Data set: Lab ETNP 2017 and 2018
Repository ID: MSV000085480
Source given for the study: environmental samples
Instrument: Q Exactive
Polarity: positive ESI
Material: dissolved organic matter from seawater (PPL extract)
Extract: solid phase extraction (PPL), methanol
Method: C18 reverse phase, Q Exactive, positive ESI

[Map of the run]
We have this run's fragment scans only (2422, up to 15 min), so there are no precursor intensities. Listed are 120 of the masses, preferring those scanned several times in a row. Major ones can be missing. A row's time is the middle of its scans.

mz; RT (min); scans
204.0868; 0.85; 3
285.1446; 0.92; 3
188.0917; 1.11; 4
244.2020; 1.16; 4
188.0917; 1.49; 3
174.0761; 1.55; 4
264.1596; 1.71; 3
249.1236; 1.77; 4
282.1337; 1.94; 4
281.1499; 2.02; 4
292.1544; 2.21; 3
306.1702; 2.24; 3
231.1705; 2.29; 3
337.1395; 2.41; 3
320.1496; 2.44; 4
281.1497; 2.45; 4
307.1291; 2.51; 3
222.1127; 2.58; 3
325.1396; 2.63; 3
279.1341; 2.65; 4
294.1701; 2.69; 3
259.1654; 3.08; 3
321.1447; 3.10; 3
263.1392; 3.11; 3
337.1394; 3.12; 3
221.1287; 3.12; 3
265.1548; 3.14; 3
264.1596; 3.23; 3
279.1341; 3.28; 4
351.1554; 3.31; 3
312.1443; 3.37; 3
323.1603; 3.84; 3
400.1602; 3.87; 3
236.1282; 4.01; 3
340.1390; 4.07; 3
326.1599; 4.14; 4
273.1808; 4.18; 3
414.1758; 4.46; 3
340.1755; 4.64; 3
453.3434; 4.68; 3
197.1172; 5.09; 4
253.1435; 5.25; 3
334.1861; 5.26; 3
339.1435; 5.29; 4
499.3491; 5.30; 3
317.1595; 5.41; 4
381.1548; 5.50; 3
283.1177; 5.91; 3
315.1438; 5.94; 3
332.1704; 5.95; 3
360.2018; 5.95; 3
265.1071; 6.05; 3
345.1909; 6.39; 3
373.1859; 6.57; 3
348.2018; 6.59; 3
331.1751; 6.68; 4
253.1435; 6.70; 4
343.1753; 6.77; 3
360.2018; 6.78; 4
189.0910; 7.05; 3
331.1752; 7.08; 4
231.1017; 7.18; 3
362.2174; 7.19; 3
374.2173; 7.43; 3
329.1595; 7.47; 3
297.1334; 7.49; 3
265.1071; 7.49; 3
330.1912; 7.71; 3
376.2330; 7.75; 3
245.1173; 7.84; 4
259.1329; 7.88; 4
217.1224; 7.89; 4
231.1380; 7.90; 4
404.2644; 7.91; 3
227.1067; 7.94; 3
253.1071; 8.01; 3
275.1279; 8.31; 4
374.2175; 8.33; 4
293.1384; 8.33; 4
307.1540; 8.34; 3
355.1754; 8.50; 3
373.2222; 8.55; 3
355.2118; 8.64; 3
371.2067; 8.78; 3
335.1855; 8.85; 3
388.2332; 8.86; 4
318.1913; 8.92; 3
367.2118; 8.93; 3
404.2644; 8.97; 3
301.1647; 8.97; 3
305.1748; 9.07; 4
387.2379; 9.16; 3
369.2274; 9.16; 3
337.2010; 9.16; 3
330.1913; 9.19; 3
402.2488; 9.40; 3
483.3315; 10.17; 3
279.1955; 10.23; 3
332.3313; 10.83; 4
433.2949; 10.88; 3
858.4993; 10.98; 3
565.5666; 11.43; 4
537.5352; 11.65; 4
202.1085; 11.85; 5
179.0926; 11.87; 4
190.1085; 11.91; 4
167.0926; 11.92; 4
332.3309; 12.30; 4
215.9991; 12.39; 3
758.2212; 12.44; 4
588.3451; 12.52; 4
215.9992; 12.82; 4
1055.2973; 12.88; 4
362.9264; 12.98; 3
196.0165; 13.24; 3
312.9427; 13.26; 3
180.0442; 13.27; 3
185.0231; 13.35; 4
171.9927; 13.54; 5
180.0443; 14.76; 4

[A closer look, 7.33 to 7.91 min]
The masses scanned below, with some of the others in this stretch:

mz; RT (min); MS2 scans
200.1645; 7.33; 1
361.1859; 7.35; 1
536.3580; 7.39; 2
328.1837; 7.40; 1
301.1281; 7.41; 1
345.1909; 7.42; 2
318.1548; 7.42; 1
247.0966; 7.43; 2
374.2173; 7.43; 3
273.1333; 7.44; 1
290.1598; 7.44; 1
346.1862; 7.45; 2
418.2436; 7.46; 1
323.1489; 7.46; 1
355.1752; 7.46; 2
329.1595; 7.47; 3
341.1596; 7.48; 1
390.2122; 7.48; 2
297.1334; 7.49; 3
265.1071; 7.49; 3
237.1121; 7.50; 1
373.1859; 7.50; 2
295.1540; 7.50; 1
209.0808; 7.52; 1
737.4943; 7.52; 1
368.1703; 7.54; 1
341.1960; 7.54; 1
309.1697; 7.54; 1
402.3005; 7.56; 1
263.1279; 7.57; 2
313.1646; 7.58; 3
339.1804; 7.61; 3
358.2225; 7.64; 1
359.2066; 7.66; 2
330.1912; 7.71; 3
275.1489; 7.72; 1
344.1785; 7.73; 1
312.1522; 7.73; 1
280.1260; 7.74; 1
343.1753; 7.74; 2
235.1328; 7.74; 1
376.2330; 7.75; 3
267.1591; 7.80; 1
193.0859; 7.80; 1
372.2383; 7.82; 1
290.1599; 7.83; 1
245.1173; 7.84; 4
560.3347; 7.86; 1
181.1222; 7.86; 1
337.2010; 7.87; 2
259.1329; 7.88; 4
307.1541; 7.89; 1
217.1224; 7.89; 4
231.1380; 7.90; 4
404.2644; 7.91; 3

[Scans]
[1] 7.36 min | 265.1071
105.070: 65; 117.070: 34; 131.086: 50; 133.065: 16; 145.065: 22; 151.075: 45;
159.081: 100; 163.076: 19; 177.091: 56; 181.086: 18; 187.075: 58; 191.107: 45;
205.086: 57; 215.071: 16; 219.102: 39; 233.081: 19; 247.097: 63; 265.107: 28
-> Composition C14H17O5+; not identified further.
Peaks: 105.070 C8H9+; 117.070 C9H9+; 131.086 C10H11+; 133.065 C9H9O+; 145.065 C10H9O+; 151.075 C9H11O2+; 159.081 C11H11O+; 163.076 C10H11O2+; 177.091 C11H13O2+ (C3H4O3 lost); 181.086 C10H13O3+ (C4H4O2 lost); 187.075 C12H11O2+ (C2H6O3 lost); 191.107 C12H15O2+ (C2H2O3 lost); 205.086 C12H13O3+ (C2H4O2 lost); 215.071 C13H11O3+; 219.102 C13H15O3+ (CH2O2 lost); 233.081 C13H13O4+ (CH4O lost); 247.097 C14H15O4+ (H2O lost); 265.107 C14H17O5+ precursor

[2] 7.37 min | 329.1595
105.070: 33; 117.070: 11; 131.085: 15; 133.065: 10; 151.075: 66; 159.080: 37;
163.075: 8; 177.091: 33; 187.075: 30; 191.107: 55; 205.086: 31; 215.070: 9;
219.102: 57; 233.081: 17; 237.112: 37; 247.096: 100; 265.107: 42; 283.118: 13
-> Likely formula C16H24O7 ([M+H]+, ion C16H25O7+).
Peaks: 105.070 C8H9+; 117.070 C9H9+; 131.085 C10H11+; 133.065 C9H9O+; 151.075 C9H11O2+; 159.080 C11H11O+; 163.075 C10H11O2+; 177.091 C11H13O2+; 191.107 C12H15O2+; 215.070 C13H11O3+; 219.102 C13H15O3+; 233.081 C13H13O4+; 237.112 C13H17O4+ (C3H8O3 lost); 247.096 C14H15O4+; 265.107 C14H17O5+; 283.118 C14H19O6+ (C2H6O lost)

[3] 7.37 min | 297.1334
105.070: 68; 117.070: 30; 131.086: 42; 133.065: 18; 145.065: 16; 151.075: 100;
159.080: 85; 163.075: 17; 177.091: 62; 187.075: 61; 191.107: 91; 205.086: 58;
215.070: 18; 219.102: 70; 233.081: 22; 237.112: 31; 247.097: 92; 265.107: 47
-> Composition C15H21O6+; not identified further.
Peaks: 105.070 C8H9+; 117.070 C9H9+; 131.086 C10H11+; 133.065 C9H9O+; 145.065 C10H9O+; 151.075 C9H11O2+; 159.080 C11H11O+; 163.075 C10H11O2+; 177.091 C11H13O2+; 187.075 C12H11O2+; 191.107 C12H15O2+; 205.086 C12H13O3+ (C3H8O3 lost); 215.070 C13H11O3+; 219.102 C13H15O3+ (C2H6O3 lost); 233.081 C13H13O4+; 237.112 C13H17O4+ (C2H4O2 lost); 247.097 C14H15O4+; 265.107 C14H17O5+ (CH4O lost)

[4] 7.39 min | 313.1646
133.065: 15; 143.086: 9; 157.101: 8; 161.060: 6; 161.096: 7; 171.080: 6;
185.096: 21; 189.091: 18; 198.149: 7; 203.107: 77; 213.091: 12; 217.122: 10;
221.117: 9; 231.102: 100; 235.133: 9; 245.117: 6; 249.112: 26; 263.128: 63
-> Composition C16H25O6+; not identified further.
Peaks: 133.065 C9H9O+; 143.086 C11H11+; 157.101 C12H13+; 161.060 C10H9O2+; 161.096 C11H13O+; 171.080 C12H11O+; 185.096 C13H13O+; 203.107 C13H15O2+; 213.091 C14H13O2+; 217.122 C14H17O2+; 221.117 C13H17O3+ (C3H8O3 lost); 231.102 C14H15O3+; 235.133 C14H19O3+ (C2H6O3 lost); 245.117 C15H17O3+; 249.112 C14H17O4+; 263.128 C15H19O4+

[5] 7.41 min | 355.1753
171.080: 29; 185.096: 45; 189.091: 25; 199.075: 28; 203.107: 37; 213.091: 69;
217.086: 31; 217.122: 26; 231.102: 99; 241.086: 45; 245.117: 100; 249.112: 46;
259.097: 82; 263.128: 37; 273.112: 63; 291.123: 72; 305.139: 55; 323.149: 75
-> Likely formula C18H26O7 ([M+H]+, ion C18H27O7+).
Peaks: 171.080 C12H11O+; 185.096 C13H13O+; 189.091 C12H13O2+; 203.107 C13H15O2+; 217.122 C14H17O2+; 241.086 C15H13O3+; 245.117 C15H17O3+; 249.112 C14H17O4+; 259.097 C15H15O4+; 263.128 C15H19O4+ (C3H8O3 lost); 273.112 C16H17O4+; 291.123 C16H19O5+; 305.139 C17H21O5+; 323.149 C17H23O6+ (CH4O lost)

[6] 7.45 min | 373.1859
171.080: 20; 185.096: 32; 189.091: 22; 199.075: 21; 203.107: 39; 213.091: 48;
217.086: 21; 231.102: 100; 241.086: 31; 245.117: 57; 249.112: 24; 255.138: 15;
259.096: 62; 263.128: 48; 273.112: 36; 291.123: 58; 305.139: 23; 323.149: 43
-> Likely formula C18H28O8 ([M+H]+, ion C18H29O8+).
Peaks: 171.080 C12H11O+; 185.096 C13H13O+; 189.091 C12H13O2+; 199.075 C13H11O2+; 203.107 C13H15O2+; 241.086 C15H13O3+; 245.117 C15H17O3+; 255.138 C17H19O2+; 259.096 C15H15O4+; 263.128 C15H19O4+; 273.112 C16H17O4+; 291.123 C16H19O5+; 305.139 C17H21O5+; 323.149 C17H23O6+

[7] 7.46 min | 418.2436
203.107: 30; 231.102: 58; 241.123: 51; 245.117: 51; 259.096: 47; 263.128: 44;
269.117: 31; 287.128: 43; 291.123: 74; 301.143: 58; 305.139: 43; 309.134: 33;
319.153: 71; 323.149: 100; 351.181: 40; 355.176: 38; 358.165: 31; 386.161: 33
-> Reads as calcium adduct ion (CaC15H39N4O5Na+).

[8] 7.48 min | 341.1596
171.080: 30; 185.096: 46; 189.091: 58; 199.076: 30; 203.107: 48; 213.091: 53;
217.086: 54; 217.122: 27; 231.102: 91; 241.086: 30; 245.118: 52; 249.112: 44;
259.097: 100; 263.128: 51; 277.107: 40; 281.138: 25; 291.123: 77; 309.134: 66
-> Composition C17H25O7+; not identified further.
Peaks: 171.080 C12H11O+; 185.096 C13H13O+; 189.091 C12H13O2+; 203.107 C13H15O2+; 213.091 C14H13O2+; 217.122 C14H17O2+; 231.102 C14H15O3+; 241.086 C15H13O3+; 245.118 C15H17O3+; 249.112 C14H17O4+ (C3H8O3 lost); 259.097 C15H15O4+; 263.128 C15H19O4+ (C2H6O3 lost); 277.107 C15H17O5+; 281.138 C15H21O5+ (C2H4O2 lost); 291.123 C16H19O5+; 309.134 C16H21O6+ (CH4O lost)

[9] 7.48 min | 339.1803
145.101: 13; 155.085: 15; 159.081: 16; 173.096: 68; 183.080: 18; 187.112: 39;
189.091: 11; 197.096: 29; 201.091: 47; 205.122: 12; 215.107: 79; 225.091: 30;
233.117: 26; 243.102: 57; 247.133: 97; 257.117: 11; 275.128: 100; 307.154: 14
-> Likely formula C18H26O6 ([M+H]+, ion C18H27O6+).
Peaks: 145.101 C11H13+; 155.085 C12H11+; 159.081 C11H11O+; 173.096 C12H13O+; 183.080 C13H11O+; 187.112 C13H15O+; 189.091 C12H13O2+; 205.122 C13H17O2+; 225.091 C15H13O2+; 233.117 C14H17O3+; 243.102 C15H15O3+; 247.133 C15H19O3+ (C3H8O3 lost); 257.117 C16H17O3+; 275.128 C16H19O4+; 307.154 C17H23O5+ (CH4O lost)

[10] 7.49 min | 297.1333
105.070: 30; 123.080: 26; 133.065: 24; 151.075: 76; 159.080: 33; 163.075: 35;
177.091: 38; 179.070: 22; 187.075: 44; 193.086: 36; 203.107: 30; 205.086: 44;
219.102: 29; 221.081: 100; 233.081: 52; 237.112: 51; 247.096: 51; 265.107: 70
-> Likely formula C15H20O6 ([M+H]+, ion C15H21O6+).
Peaks: 105.070 C8H9+; 123.080 C8H11O+; 133.065 C9H9O+; 151.075 C9H11O2+; 159.080 C11H11O+; 163.075 C10H11O2+; 177.091 C11H13O2+; 179.070 C10H11O3+; 187.075 C12H11O2+; 193.086 C11H13O3+; 203.107 C13H15O2+ (C2H6O4 lost); 205.086 C12H13O3+ (C3H8O3 lost); 219.102 C13H15O3+ (C2H6O3 lost); 221.081 C12H13O4+ (C3H8O2 lost); 233.081 C13H13O4+; 237.112 C13H17O4+ (C2H4O2 lost); 247.096 C14H15O4+; 265.107 C14H17O5+ (CH4O lost)

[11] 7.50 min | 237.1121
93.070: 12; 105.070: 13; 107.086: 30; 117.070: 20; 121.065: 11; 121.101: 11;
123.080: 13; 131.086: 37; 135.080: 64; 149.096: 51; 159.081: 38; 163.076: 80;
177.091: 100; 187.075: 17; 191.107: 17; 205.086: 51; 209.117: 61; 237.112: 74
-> Composition C13H17O4+; not identified further.
Peaks: 93.070 C7H9+; 105.070 C8H9+; 107.086 C8H11+; 117.070 C9H9+; 121.065 C8H9O+; 121.101 C9H13+; 123.080 C8H11O+; 131.086 C10H11+; 135.080 C9H11O+; 149.096 C10H13O+ (C3H4O3 lost); 159.081 C11H11O+ (C2H6O3 lost); 163.076 C10H11O2+ (C3H6O2 lost); 177.091 C11H13O2+ (C2H4O2 lost); 187.075 C12H11O2+; 191.107 C12H15O2+ (CH2O2 lost); 205.086 C12H13O3+ (CH4O lost); 209.117 C12H17O3+ (CO lost); 237.112 C13H17O4+ precursor

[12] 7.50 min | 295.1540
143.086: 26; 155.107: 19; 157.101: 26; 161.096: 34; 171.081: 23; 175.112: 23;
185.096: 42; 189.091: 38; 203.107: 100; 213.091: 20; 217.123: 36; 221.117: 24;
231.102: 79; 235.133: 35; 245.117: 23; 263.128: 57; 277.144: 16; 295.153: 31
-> Composition C16H23O5+; not identified further.
Peaks: 143.086 C11H11+; 155.107 C9H15O2+; 157.101 C12H13+; 161.096 C11H13O+; 175.112 C12H15O+; 185.096 C13H13O+; 189.091 C12H13O2+; 203.107 C13H15O2+ (C3H8O3 lost); 213.091 C14H13O2+; 217.123 C14H17O2+ (C2H6O3 lost); 221.117 C13H17O3+ (C3H6O2 lost); 231.102 C14H15O3+; 235.133 C14H19O3+ (C2H4O2 lost); 245.117 C15H17O3+; 263.128 C15H19O4+ (CH4O lost); 277.144 C16H21O4+ (H2O lost); 295.153 C16H23O5+ precursor

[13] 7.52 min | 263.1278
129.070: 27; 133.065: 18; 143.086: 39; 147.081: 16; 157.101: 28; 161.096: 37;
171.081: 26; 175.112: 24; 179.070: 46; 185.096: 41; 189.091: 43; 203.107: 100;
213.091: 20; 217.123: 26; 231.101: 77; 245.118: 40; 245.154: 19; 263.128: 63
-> Composition C15H19O4+; not identified further.
Peaks: 129.070 C10H9+; 133.065 C9H9O+; 143.086 C11H11+; 147.081 C10H11O+; 157.101 C12H13+; 161.096 C11H13O+; 171.081 C12H11O+ (C3H8O3 lost); 175.112 C12H15O+ (C3H4O3 lost); 179.070 C10H11O3+ (C5H8O lost); 185.096 C13H13O+ (C2H6O3 lost); 189.091 C12H13O2+ (C3H6O2 lost); 203.107 C13H15O2+ (C2H4O2 lost); 213.091 C14H13O2+; 217.123 C14H17O2+ (CH2O2 lost); 231.101 C14H15O3+ (CH4O lost); 245.118 C15H17O3+ (H2O lost); 263.128 C15H19O4+ precursor

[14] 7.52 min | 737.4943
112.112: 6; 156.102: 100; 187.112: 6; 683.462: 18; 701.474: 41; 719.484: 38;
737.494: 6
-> Tentative composition C40H69N2O10+.
Peaks: 112.112 C7H14N+; 156.102 C8H14NO2+; 187.112 C13H15O+; 683.462 C40H63N2O7+ (3 H2O lost); 701.474 C40H65N2O8+ (2 H2O lost); 719.484 C40H67N2O9+ (H2O lost); 737.494 C40H69N2O10+ precursor

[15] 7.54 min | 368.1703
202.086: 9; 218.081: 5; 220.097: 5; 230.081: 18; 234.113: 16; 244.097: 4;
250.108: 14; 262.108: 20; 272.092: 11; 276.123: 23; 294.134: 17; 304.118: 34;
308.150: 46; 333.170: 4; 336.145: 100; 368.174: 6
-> Likely formula C18H25NO7 ([M+H]+, ion C18H26NO7+).
Peaks: 202.086 C12H12NO2+; 218.081 C12H12NO3+; 220.097 C12H14NO3+; 234.113 C13H16NO3+; 250.108 C13H16NO4+; 262.108 C14H16NO4+; 272.092 C15H14NO4+; 276.123 C15H18NO4+ (C3H8O3 lost); 294.134 C15H20NO5+ (C3H6O2 lost); 304.118 C16H18NO5+; 308.150 C16H22NO5+ (C2H4O2 lost); 336.145 C17H22NO6+ (CH4O lost); 368.174 C18H26NO7+ precursor

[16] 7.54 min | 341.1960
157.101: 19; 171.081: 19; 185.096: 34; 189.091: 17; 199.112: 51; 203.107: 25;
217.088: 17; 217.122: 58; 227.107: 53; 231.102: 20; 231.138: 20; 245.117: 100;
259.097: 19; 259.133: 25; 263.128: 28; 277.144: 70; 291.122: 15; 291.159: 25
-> Likely formula C18H28O6 ([M+H]+, ion C18H29O6+).
Peaks: 157.101 C12H13+; 171.081 C12H11O+; 185.096 C13H13O+; 227.107 C15H15O2+; 231.138 C15H19O2+; 245.117 C15H17O3+; 259.133 C16H19O3+; 263.128 C15H19O4+; 277.144 C16H21O4+; 291.159 C17H23O4+

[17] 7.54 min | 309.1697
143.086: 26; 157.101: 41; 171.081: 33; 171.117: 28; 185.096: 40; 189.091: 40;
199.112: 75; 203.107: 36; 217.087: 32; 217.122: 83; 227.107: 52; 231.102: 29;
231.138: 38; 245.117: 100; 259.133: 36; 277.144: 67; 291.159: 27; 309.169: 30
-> Composition C17H25O5+; not identified further.
Peaks: 143.086 C11H11+; 157.101 C12H13+; 171.117 C13H15+; 189.091 C12H13O2+; 199.112 C14H15O+; 203.107 C13H15O2+; 217.122 C14H17O2+ (C3H8O3 lost); 227.107 C15H15O2+; 231.102 C14H15O3+; 231.138 C15H19O2+ (C2H6O3 lost); 245.117 C15H17O3+; 259.133 C16H19O3+; 277.144 C16H21O4+ (CH4O lost); 291.159 C17H23O4+ (H2O lost); 309.169 C17H25O5+ precursor

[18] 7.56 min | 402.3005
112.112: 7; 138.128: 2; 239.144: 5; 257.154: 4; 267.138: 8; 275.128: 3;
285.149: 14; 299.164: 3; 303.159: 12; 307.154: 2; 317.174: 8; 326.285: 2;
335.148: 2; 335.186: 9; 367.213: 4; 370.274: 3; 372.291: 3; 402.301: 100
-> Losses from the precursor: CH2O to 372.291, CH4O to 370.274. Fragments with one fitting formula: 138.128 C9H16N+, 112.112 C7H14N+.

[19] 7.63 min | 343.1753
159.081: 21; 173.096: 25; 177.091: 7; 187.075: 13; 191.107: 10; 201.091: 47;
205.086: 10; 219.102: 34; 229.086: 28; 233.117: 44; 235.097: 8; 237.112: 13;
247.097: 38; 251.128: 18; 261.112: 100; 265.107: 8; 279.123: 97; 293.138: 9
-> Likely formula C17H26O7 ([M+H]+, ion C17H27O7+).
Peaks: 159.081 C11H11O+; 173.096 C12H13O+; 177.091 C11H13O2+; 187.075 C12H11O2+; 191.107 C12H15O2+; 229.086 C14H13O3+; 233.117 C14H17O3+; 237.112 C13H17O4+; 247.097 C14H15O4+; 251.128 C14H19O4+ (C3H8O3 lost); 261.112 C15H17O4+; 265.107 C14H17O5+; 279.123 C15H19O5+; 293.138 C16H21O5+

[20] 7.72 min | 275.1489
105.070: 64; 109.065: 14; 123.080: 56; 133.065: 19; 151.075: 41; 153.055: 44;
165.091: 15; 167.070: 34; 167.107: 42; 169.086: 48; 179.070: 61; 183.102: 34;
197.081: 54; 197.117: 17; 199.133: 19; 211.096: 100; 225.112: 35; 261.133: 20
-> Likely formula C13H22O6 ([M+H]+, ion C13H23O6+).
Peaks: 105.070 C8H9+; 109.065 C7H9O+; 123.080 C8H11O+; 133.065 C9H9O+; 151.075 C9H11O2+; 165.091 C10H13O2+; 167.107 C10H15O2+; 169.086 C9H13O3+; 179.070 C10H11O3+; 183.102 C10H15O3+ (C3H8O3 lost); 197.081 C10H13O4+; 197.117 C11H17O3+ (C2H6O3 lost); 199.133 C11H19O3+ (C2H4O3 lost); 211.096 C11H15O4+; 225.112 C12H17O4+; 261.133 C12H21O6+ (CH2 lost)

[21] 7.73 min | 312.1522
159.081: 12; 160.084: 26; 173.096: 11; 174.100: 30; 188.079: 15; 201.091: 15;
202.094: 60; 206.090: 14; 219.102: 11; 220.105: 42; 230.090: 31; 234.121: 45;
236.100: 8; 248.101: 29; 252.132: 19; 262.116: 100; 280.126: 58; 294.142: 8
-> Losses from the precursor: CH4O to 280.126, C2H4O2 to 252.132.

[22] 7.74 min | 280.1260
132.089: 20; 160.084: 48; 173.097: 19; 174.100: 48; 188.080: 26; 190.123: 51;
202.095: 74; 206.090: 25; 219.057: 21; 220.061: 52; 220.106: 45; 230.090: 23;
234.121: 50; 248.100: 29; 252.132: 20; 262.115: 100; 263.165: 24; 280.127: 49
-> Losses from the precursor: H2O to 262.115, CH4O to 248.100, CH2O2 to 234.121, C2H4O2 to 220.106.

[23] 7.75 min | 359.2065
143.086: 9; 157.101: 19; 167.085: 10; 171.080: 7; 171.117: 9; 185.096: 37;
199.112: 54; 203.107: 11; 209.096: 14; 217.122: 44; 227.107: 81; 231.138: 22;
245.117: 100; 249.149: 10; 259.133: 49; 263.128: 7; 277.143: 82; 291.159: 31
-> Likely formula C18H30O7 ([M+H]+, ion C18H31O7+).
Peaks: 143.086 C11H11+; 157.101 C12H13+; 167.085 C13H11+; 171.080 C12H11O+; 171.117 C13H15+; 185.096 C13H13O+; 227.107 C15H15O2+; 231.138 C15H19O2+; 245.117 C15H17O3+; 249.149 C15H21O3+; 259.133 C16H19O3+; 263.128 C15H19O4+; 277.143 C16H21O4+; 291.159 C17H23O4+

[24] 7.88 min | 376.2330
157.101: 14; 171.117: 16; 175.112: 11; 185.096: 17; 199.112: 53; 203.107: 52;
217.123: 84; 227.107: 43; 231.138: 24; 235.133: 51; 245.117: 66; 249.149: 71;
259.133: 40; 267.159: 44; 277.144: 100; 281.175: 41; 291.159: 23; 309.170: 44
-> Likely formula C18H30O7 ([M+NH4]+, ion C18H34NO7+).
Peaks: 157.101 C12H13+; 171.117 C13H15+; 175.112 C12H15O+; 185.096 C13H13O+; 199.112 C14H15O+; 203.107 C13H15O2+; 231.138 C15H19O2+; 245.117 C15H17O3+; 249.149 C15H21O3+; 259.133 C16H19O3+; 267.159 C15H23O4+; 277.144 C16H21O4+; 281.175 C16H25O4+; 291.159 C17H23O4+; 309.170 C17H25O5+

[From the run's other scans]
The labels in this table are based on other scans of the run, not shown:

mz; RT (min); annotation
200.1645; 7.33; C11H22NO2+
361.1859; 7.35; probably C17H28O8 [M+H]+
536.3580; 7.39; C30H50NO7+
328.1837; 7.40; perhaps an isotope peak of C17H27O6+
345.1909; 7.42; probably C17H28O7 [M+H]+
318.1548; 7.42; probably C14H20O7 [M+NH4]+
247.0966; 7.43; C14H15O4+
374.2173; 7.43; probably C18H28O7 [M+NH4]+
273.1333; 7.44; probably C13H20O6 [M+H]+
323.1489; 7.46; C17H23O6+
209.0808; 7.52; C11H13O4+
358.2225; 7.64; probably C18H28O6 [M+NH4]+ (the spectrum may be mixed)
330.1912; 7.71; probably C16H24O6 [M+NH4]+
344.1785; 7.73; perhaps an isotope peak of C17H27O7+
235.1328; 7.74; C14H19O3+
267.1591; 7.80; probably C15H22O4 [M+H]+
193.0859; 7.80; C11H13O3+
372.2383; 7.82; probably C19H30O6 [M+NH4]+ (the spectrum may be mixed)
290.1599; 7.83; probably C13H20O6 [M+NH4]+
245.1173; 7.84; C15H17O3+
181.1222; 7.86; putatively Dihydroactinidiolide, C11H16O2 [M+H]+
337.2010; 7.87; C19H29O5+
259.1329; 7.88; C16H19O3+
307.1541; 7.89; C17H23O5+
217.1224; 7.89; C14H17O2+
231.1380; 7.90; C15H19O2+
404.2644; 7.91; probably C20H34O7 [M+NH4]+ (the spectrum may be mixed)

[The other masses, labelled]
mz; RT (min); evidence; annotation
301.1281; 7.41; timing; probably [M+H]+ of the molecule that gives 318.1548 (C14H20O7)
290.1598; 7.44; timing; probably [M+NH4]+ of the molecule that gives 273.1333 (C13H20O6)
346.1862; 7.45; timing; probably [M+NH4]+ of the molecule that gives 329.1595 (C16H24O7)
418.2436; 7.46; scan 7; probably a calcium adduct ion
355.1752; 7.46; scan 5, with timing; probably [M+H-H2O]+ of the molecule that gives 373.1859 (C18H28O8)
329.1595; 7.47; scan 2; probably C16H24O7 [M+H]+
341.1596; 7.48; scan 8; C17H25O7+
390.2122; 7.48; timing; probably [M+NH4]+ of the molecule that gives 373.1859 (C18H28O8)
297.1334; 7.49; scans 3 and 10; probably C15H20O6 [M+H]+
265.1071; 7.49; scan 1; C14H17O5+
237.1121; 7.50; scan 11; C13H17O4+
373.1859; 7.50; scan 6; probably C18H28O8 [M+H]+
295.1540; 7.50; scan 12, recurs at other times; C16H23O5+ (perhaps background, or a peak's tail)
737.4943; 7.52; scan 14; tentatively C40H69N2O10+
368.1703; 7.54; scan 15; probably C18H25NO7 [M+H]+
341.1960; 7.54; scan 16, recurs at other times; probably C18H28O6 [M+H]+ (perhaps background, or a peak's tail)
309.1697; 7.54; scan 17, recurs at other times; C17H25O5+ (perhaps background, or a peak's tail)
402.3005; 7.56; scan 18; unassigned
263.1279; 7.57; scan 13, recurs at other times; C15H19O4+ (perhaps background, or a peak's tail)
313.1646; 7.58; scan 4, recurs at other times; C16H25O6+ (perhaps background, or a peak's tail)
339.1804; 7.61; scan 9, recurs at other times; probably C18H26O6 [M+H]+ (perhaps background, or a peak's tail)
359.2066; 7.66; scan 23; probably C18H30O7 [M+H]+
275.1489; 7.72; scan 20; probably C13H22O6 [M+H]+
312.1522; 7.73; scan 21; unassigned
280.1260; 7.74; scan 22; unassigned
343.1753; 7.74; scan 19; probably C17H26O7 [M+H]+
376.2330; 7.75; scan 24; probably C18H30O7 [M+NH4]+
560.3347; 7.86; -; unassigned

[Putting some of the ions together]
- At 7.42 min, 2 masses probably come from one molecule, C14H20O7: 318.1548 [M+NH4]+ and 301.1281 [M+H]+.
- At 7.44 min, 2 masses probably come from one molecule, C13H20O6: 273.1333 [M+H]+ and 290.1598 [M+NH4]+.
- At 7.47 min, 2 masses probably come from one molecule, C16H24O7: 329.1595 [M+H]+ and 346.1862 [M+NH4]+.
- At 7.50 min, 3 masses probably come from one molecule, C18H28O8: 373.1859 [M+H]+, 390.2122 [M+NH4]+ and 355.1752 [M+H-H2O]+.